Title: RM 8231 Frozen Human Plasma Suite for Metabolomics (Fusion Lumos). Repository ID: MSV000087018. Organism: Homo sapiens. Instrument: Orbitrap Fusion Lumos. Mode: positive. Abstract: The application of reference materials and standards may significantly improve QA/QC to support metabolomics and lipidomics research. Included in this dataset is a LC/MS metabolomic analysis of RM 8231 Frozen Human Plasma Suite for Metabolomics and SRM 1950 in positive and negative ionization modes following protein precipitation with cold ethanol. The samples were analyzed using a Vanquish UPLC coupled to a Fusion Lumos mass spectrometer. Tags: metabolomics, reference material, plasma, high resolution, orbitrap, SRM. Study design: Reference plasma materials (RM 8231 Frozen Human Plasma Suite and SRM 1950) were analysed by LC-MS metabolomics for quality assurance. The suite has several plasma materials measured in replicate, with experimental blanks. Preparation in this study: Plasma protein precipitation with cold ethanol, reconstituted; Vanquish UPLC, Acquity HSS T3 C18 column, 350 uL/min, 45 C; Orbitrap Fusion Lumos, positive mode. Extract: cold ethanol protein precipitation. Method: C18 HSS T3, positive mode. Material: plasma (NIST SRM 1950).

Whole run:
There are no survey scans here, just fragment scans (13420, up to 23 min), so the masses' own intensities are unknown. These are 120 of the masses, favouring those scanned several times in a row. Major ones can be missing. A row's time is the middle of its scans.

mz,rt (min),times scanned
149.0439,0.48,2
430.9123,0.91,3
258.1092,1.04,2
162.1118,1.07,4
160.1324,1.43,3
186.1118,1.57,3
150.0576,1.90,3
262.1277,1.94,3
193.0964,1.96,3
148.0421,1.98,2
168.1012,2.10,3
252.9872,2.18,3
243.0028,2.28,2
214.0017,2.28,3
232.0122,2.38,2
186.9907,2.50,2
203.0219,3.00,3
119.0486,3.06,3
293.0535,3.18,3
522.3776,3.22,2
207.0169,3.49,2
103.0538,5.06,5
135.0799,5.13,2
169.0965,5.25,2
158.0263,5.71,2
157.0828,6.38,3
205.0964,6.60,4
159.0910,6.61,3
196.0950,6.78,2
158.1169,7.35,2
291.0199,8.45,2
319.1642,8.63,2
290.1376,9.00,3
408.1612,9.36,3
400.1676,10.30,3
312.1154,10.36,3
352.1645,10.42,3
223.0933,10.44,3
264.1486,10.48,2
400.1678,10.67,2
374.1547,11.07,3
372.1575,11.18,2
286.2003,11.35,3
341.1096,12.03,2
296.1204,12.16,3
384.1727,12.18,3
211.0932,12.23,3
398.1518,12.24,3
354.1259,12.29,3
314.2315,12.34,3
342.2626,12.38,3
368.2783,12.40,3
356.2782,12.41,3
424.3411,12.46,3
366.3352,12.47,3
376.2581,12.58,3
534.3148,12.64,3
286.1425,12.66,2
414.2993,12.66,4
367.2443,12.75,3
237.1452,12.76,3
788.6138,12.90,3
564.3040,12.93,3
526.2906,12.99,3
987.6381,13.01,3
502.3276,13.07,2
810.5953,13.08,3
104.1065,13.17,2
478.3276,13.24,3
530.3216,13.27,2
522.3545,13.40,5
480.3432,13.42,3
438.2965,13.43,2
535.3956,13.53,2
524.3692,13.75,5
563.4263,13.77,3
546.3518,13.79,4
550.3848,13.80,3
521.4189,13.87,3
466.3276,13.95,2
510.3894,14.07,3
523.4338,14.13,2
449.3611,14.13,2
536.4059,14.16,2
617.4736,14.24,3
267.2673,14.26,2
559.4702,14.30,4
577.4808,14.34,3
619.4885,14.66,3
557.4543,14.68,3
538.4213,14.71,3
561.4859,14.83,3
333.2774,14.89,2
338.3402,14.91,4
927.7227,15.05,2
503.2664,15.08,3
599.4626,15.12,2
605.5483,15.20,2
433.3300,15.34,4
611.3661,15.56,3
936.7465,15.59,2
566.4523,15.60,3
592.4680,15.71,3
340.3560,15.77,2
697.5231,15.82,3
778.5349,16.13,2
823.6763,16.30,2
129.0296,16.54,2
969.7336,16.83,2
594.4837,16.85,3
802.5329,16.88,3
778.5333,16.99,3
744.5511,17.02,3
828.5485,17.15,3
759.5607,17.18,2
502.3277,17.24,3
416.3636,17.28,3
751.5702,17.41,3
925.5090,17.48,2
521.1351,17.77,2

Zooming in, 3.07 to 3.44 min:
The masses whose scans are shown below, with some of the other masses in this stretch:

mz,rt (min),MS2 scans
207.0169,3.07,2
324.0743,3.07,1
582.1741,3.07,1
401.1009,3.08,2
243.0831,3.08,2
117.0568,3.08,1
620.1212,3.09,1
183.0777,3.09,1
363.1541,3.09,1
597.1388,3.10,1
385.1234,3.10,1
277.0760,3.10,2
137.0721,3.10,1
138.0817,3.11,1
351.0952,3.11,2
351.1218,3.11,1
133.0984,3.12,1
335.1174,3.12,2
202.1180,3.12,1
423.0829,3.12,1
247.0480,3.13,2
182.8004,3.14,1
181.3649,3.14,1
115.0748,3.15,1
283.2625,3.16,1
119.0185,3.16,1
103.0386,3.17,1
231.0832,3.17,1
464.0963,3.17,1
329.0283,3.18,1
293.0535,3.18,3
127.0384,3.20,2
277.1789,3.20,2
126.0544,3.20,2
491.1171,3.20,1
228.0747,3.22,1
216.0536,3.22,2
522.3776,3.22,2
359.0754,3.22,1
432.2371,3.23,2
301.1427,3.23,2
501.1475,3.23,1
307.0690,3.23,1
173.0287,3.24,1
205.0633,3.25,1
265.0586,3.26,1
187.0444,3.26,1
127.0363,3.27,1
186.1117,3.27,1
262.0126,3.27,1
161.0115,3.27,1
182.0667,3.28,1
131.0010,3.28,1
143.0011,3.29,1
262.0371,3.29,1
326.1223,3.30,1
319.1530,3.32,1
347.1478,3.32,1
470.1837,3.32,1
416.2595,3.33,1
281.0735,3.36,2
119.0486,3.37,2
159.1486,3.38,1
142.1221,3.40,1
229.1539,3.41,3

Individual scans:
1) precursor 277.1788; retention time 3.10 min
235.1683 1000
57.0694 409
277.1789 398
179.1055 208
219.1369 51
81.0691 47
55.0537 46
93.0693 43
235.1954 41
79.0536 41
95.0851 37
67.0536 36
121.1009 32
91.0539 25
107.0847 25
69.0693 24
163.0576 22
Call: Ion formula C17H25O3+; adduct and structure open. Estimated probability 0.99.
Assigned peaks: 55.0537 C4H7+; 57.0694 C4H9+; 79.0536 C6H7+; 81.0691 C6H9+; 93.0693 C7H9+; 179.1055 C11H15O2+; 219.1369 C14H19O2+; 235.1683 C15H23O2+; 277.1789 C17H25O3+ (precursor)

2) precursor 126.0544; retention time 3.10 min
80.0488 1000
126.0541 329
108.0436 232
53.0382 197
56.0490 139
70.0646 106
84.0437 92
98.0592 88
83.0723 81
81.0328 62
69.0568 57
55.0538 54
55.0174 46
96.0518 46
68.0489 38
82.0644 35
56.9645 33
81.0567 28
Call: Ion C6H8NO2+, likely [M+H]+ of C6H7NO2; structure open. Estimated probability 0.77.
Assigned peaks: 53.0382 C4H5+; 55.0174 C3H3O+; 55.0538 C4H7+; 56.0490 C3H6N+; 70.0646 C4H8N+; 80.0488 C5H6N+; 81.0328 C5H5O+; 84.0437 C4H6NO+; 98.0592 C5H8NO+; 108.0436 C6H6NO+; 126.0541 C6H8NO2+ (precursor)
Candidates for C6H7NO2 [M+H]+, with the chance of each: 4-Aminocatechol, Nc1ccc(O)c(O)c1, p=0.12; 4-iminocyclohexa-1,5-diene-1,3-diol, N=C1C=CC(O)=CC1O, p=0.04; 3-aminobenzene-1,2-diol, Nc1cccc(O)c1O, p=0.03; something else, p=0.81

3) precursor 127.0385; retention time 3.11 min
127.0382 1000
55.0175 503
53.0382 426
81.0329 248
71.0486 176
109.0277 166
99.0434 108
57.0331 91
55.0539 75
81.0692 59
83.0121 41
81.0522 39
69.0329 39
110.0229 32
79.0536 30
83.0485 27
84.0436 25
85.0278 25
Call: Ion formula C6H7O3+; adduct and structure open. Estimated probability 0.99.
Assigned peaks: 53.0382 C4H5+; 55.0175 C3H3O+; 55.0539 C4H7+; 57.0331 C3H5O+; 69.0329 C4H5O+; 71.0486 C4H7O+; 81.0329 C5H5O+; 83.0121 C4H3O2+; 83.0485 C5H7O+; 85.0278 C4H5O2+; 99.0434 C5H7O2+; 109.0277 C6H5O2+; 127.0382 C6H7O3+ (precursor)

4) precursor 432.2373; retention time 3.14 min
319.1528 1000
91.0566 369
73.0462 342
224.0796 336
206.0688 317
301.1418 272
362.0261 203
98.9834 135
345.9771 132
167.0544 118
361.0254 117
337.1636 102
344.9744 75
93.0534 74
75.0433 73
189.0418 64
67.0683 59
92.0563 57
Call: Fragments with one fitting formula: 93.0534 C3H9O3+, 75.0433 C3H7O2+.

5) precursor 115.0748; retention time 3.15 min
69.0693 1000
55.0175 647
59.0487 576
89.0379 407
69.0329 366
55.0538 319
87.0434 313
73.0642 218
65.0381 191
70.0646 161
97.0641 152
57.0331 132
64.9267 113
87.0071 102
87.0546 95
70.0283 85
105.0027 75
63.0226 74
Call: Losses from the precursor: C2H4 to 87.0434, CH2O2 to 69.0693, C2H6O to 69.0329, C2H4O2 to 55.0538. Fragments with one fitting formula: 97.0641 C6H9O+, 87.0546 C3H7N2O+, 87.0434 C4H7O2+, 73.0642 C4H9O+, 70.0646 C4H8N+, 70.0283 C3H4NO+, 69.0693 C5H9+, 69.0329 C4H5O+, 59.0487 C3H7O+, 57.0331 C3H5O+, 55.0538 C4H7+, 55.0175 C3H3O+. Often a marker: 70.0646 (proline immonium); isomers are possible.

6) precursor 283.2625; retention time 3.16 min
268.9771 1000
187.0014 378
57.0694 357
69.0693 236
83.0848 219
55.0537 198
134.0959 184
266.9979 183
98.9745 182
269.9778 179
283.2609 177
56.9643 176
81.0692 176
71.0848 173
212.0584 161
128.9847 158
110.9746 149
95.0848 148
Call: Ion formula C18H35O2+; adduct and structure open. This scan alone may not settle the call. Much of the strong signal is not assigned to this ion.

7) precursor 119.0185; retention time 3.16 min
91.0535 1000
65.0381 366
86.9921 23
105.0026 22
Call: Probably not a sample metabolite as such: magnesium adduct ion, MgC2H7O4+. This scan alone may not settle the call. Estimated probability 0.85.

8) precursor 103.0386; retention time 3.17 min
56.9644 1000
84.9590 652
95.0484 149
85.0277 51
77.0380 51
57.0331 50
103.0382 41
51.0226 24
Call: Tentative composition C4H7O3+. The call may need more than this one scan. Much of the strong signal is not assigned to this ion.

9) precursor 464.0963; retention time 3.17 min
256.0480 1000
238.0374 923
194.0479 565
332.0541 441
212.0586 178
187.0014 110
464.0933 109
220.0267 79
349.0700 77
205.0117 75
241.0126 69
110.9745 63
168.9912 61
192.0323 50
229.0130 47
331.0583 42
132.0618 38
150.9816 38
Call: Losses from the precursor: C5H8O4 to 332.0541. Tentative formulas, best first: C16H24N3O9P2+ 0.12.

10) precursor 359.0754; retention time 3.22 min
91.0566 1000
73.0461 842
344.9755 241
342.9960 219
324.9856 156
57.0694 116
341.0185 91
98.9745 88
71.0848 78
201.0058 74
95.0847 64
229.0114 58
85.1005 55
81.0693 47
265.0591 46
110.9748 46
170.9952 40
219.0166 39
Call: Likely siloxane background ion. Estimated probability 0.54.

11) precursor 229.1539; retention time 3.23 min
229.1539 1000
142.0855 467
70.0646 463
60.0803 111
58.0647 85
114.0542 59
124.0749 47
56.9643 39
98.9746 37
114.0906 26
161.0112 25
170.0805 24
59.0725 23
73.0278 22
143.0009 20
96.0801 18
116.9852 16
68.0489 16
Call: Ion formula C11H21N2O3+; adduct and structure open. Estimated probability 1.00. Class: Carboxylic acids and derivatives.
Assigned peaks: 58.0647 C3H8N+; 60.0803 C3H10N+; 70.0646 C4H8N+; 73.0278 C3H5O2+; 114.0542 C5H8NO2+; 114.0906 C6H12NO+; 124.0749 C7H10NO+; 142.0855 C7H12NO2+; 170.0805 C8H12NO3+; 229.1539 C11H21N2O3+ (precursor)

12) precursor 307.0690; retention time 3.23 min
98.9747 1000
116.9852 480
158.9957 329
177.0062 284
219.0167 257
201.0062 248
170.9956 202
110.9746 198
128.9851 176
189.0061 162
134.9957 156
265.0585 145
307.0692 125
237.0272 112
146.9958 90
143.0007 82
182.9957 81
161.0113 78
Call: Probably not a sample metabolite as such: calcium adduct ion, CaC10H19O8+. Estimated probability 0.73.

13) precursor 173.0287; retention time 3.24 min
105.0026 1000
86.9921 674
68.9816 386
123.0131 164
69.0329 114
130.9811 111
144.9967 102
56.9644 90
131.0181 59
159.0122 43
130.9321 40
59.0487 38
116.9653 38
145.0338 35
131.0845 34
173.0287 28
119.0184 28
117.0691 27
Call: Probably not a sample metabolite as such: magnesium adduct ion, MgC5H9O5+. Estimated probability 0.55.

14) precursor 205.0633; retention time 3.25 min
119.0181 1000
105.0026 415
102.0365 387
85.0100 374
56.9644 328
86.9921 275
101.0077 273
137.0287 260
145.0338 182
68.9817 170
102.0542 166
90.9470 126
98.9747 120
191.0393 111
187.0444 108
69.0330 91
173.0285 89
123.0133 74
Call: Ion formula C7H13N2O3S+; adduct and structure open. This scan alone may not settle the call. Much of the strong signal is not assigned to this ion.

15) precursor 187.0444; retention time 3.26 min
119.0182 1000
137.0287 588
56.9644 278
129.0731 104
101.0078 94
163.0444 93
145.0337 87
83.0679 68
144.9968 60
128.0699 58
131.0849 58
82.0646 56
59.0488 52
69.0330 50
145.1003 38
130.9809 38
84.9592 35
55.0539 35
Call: Not annotated.

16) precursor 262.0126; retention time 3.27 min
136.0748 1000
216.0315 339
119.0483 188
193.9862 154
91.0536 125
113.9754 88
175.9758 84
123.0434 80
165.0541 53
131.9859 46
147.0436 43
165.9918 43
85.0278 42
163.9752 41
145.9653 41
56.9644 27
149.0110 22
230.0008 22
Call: Fragments with one fitting formula: 123.0434 C7H7O2+.

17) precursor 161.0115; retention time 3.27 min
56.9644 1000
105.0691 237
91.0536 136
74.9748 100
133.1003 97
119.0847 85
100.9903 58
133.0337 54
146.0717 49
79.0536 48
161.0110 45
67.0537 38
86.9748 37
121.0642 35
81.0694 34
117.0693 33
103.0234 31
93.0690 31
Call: No annotation.

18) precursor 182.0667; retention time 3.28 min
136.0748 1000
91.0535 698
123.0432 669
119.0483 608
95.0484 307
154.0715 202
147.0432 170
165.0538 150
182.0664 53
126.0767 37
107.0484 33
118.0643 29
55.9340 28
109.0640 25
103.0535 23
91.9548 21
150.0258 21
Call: Tentative composition C6H8N5O2+. The call may need more than this one scan.

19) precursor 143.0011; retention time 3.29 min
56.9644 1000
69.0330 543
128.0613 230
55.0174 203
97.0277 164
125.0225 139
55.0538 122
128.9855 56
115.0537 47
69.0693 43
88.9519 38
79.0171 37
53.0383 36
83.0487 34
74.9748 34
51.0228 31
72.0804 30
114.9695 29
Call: Probably not a sample metabolite as such: calcium adduct ion, CaC4H7O3+. Estimated probability 0.73.

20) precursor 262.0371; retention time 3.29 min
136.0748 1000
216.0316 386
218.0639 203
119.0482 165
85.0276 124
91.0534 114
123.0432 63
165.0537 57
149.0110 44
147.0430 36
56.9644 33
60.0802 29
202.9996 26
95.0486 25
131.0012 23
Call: [M+H]+ of C9H11NO6S, probably tyrosine O-sulfate, NC(Cc1ccc(OS(=O)(=O)O)cc1)C(=O)O. Estimated probability 0.75.
Assigned peaks: 85.0276 C4H5O2+; 91.0534 C7H7+ benzyl/tropylium; 119.0482 C8H7O+; 123.0432 C7H7O2+; 136.0748 C8H10NO+ tyrosine immonium; 165.0537 C9H9O3+; 216.0316 C8H10NO4S+; 218.0639 C8H12NO6+
Candidates for C9H11NO6S [M+H]+, with the chance of each: tyrosine O-sulfate, NC(Cc1ccc(OS(=O)(=O)O)cc1)C(=O)O, p=0.75; something else, p=0.25

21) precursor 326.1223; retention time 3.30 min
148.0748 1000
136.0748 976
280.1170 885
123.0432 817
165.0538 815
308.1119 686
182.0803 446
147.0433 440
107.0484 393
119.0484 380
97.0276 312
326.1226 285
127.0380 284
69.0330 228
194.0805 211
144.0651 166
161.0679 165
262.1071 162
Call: Likely N-Fructosyl tyrosine, O=C(O)C(Cc1ccc(O)cc1)NCC1(O)OC(CO)C(O)C1O or a close isomer (C15H21NO8, [M+H-H2O]+). Estimated probability 0.72.
Assigned peaks: 69.0330 C4H5O+; 97.0276 C5H5O2+; 107.0484 C7H7O+; 119.0484 C8H7O+; 123.0432 C7H7O2+; 127.0380 C6H7O3+; 136.0748 C8H10NO+; 144.0651 C6H10NO3+; 147.0433 C9H7O2+; 148.0748 C9H10NO+; 165.0538 C9H9O3+; 182.0803 C9H12NO3+; 194.0805 C10H12NO3+; 280.1170 C14H18NO5+; 308.1119 C15H18NO6+; 326.1226 C15H20NO7+ (precursor)
Candidates for C15H21NO8 [M+H-H2O]+, with the chance of each: N-Fructosyl tyrosine, O=C(O)C(Cc1ccc(O)cc1)NCC1(O)OC(CO)C(O)C1O, p=0.25; N-(1-deoxy-fructopyranos-1-yl)-tyrosine betaine, O=C(O)C(Cc1ccc(O)cc1)NCC1(O)OCC(O)C(O)C1O, p=0.12; O=C(O)C(Cc1ccc(O)cc1)NCC(=O)C(O)C(O)C(O)CO, p=0.08; O=C(O)C(Cc1ccc(O)cc1)NC1(CO)OC(CO)C(O)C1O, p=0.07; something else, p=0.48

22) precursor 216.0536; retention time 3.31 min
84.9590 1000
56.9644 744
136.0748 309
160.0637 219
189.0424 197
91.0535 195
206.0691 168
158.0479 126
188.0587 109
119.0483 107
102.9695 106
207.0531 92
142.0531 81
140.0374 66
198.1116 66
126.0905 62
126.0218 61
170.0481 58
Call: Probably not a sample metabolite as such: calcium adduct ion, CaC7H14NO4+. Estimated probability 0.66.

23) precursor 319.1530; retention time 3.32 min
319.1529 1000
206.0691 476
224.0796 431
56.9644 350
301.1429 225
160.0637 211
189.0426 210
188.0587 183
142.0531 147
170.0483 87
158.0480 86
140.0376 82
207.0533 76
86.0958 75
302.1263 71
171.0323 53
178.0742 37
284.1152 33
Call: Probably not a sample metabolite as such: calcium adduct ion, CaC13H26N3O2Na+. Estimated probability 0.53.

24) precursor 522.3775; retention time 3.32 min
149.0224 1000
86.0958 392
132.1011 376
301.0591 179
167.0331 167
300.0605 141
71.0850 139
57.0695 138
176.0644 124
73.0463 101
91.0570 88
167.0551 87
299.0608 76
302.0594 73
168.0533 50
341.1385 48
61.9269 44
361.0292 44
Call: Fragments with one fitting formula: 167.0551 C6H7N4O2+, 132.1011 C6H14NO2+, 86.0958 C5H12N+, 71.0850 C5H11+, 57.0695 C4H9+. Often a marker: 86.0958 (leucine or isoleucine immonium); isomers are possible.

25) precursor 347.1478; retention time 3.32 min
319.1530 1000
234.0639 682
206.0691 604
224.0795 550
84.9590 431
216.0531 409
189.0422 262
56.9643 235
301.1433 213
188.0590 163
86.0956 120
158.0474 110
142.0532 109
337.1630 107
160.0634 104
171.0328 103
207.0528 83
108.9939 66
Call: Probably not a sample metabolite as such: calcium adduct ion, CaC13H27N2O6+. Estimated probability 0.60.

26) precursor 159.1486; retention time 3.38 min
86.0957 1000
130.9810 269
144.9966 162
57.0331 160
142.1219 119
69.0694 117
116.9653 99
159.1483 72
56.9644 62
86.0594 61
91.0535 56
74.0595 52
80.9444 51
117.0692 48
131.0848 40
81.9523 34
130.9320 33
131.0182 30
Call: [M+H]+ of C8H18N2O; best candidate, uncertain: C3:0 Cadaverine, CCC(=O)NCCCCCN. Estimated probability 0.59.
Assigned peaks: 57.0331 C3H5O+; 69.0694 C5H9+; 74.0595 C3H8NO+; 86.0594 C4H8NO+; 86.0957 C5H12N+; 142.1219 C8H16NO+; 159.1483 C8H19N2O+ (precursor)
Candidates for C8H18N2O [M+H]+, with the chance of each: C3:0 Cadaverine, CCC(=O)NCCCCCN, p=0.59; something else, p=0.41

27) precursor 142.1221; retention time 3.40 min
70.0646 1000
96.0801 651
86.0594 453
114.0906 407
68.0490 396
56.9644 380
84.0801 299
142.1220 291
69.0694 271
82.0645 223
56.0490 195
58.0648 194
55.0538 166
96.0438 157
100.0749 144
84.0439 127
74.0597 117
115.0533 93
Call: Elutes with scan 26, and together they fit one molecule, C8H18N2O, as [M+H]+ there and [M+H-NH3]+ here. So this ion is probably C8H16NO+.
Assigned peaks: 55.0538 C4H7+; 56.0490 C3H6N+; 58.0648 C3H8N+; 68.0490 C4H6N+; 69.0694 C5H9+; 70.0646 C4H8N+; 74.0597 C3H8NO+; 82.0645 C5H8N+; 84.0439 C4H6NO+; 84.0801 C5H10N+; 86.0594 C4H8NO+; 96.0801 C6H10N+; 100.0749 C5H10NO+; 114.0906 C6H12NO+; 142.1220 C8H16NO+ (precursor)

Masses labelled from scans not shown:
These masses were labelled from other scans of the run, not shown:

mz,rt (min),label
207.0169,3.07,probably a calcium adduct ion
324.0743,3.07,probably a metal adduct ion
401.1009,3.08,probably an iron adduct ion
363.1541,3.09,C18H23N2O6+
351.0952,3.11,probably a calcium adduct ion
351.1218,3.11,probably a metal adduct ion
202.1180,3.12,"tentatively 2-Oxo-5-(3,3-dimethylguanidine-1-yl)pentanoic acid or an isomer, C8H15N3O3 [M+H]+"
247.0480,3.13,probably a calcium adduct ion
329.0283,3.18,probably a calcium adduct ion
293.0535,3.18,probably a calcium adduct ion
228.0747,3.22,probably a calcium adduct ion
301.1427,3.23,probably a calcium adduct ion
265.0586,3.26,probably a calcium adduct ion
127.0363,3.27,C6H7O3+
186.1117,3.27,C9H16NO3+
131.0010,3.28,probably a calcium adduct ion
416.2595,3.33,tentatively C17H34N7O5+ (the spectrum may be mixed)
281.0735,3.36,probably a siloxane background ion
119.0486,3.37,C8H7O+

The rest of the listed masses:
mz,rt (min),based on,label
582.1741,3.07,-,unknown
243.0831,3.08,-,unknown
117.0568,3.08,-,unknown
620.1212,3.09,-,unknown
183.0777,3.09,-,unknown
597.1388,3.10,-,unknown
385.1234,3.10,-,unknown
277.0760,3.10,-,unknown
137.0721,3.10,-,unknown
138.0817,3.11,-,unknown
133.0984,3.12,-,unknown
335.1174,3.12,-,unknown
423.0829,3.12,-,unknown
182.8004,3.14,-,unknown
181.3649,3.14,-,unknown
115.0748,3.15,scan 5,unknown
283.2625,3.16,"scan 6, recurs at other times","probably C18H35O2+ (the spectrum may be mixed) (perhaps background, or a peak's tail)"
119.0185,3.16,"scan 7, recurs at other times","probably a magnesium adduct ion (perhaps background, or a peak's tail)"
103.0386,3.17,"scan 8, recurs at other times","tentatively C4H7O3+ (the spectrum may be mixed) (perhaps background, or a peak's tail)"
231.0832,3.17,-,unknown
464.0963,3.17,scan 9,unknown
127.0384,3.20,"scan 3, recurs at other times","C6H7O3+ (perhaps background, or a peak's tail)"
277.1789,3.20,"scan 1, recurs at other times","C17H25O3+ (perhaps background, or a peak's tail)"
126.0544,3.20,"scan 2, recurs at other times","probably C6H7NO2 [M+H]+ (perhaps background, or a peak's tail)"
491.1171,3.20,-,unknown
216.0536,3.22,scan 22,probably a calcium adduct ion
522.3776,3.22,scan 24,unknown
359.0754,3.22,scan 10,probably a siloxane background ion
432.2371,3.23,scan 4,unknown
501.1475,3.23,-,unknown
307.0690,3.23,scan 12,probably a calcium adduct ion
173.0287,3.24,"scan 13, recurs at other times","probably a magnesium adduct ion (perhaps background, or a peak's tail)"
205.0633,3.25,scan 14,probably C7H13N2O3S+ (the spectrum may be mixed)
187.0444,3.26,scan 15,unknown
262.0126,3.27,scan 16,unknown
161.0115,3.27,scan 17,unknown
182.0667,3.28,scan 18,tentatively C6H8N5O2+
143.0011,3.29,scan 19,probably a calcium adduct ion
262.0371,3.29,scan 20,"likely tyrosine O-sulfate, C9H11NO6S [M+H]+"
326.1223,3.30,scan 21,"likely N-Fructosyl tyrosine or an isomer, C15H21NO8 [M+H-H2O]+"
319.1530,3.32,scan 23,probably a calcium adduct ion
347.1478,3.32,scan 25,probably a calcium adduct ion
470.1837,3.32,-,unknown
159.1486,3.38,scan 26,"tentatively C3:0 Cadaverine, C8H18N2O [M+H]+"
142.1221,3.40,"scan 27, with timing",probably [M+H-NH3]+ of the molecule that gives 159.1486 (tentatively C3:0 Cadaverine)
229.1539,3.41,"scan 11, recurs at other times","C11H21N2O3+ (perhaps background, or a peak's tail)"

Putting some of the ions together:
- At 3.38 min, 2 masses probably come from one molecule, tentatively C3:0 Cadaverine (C8H18N2O): 159.1486 [M+H]+ and 142.1221 [M+H-NH3]+.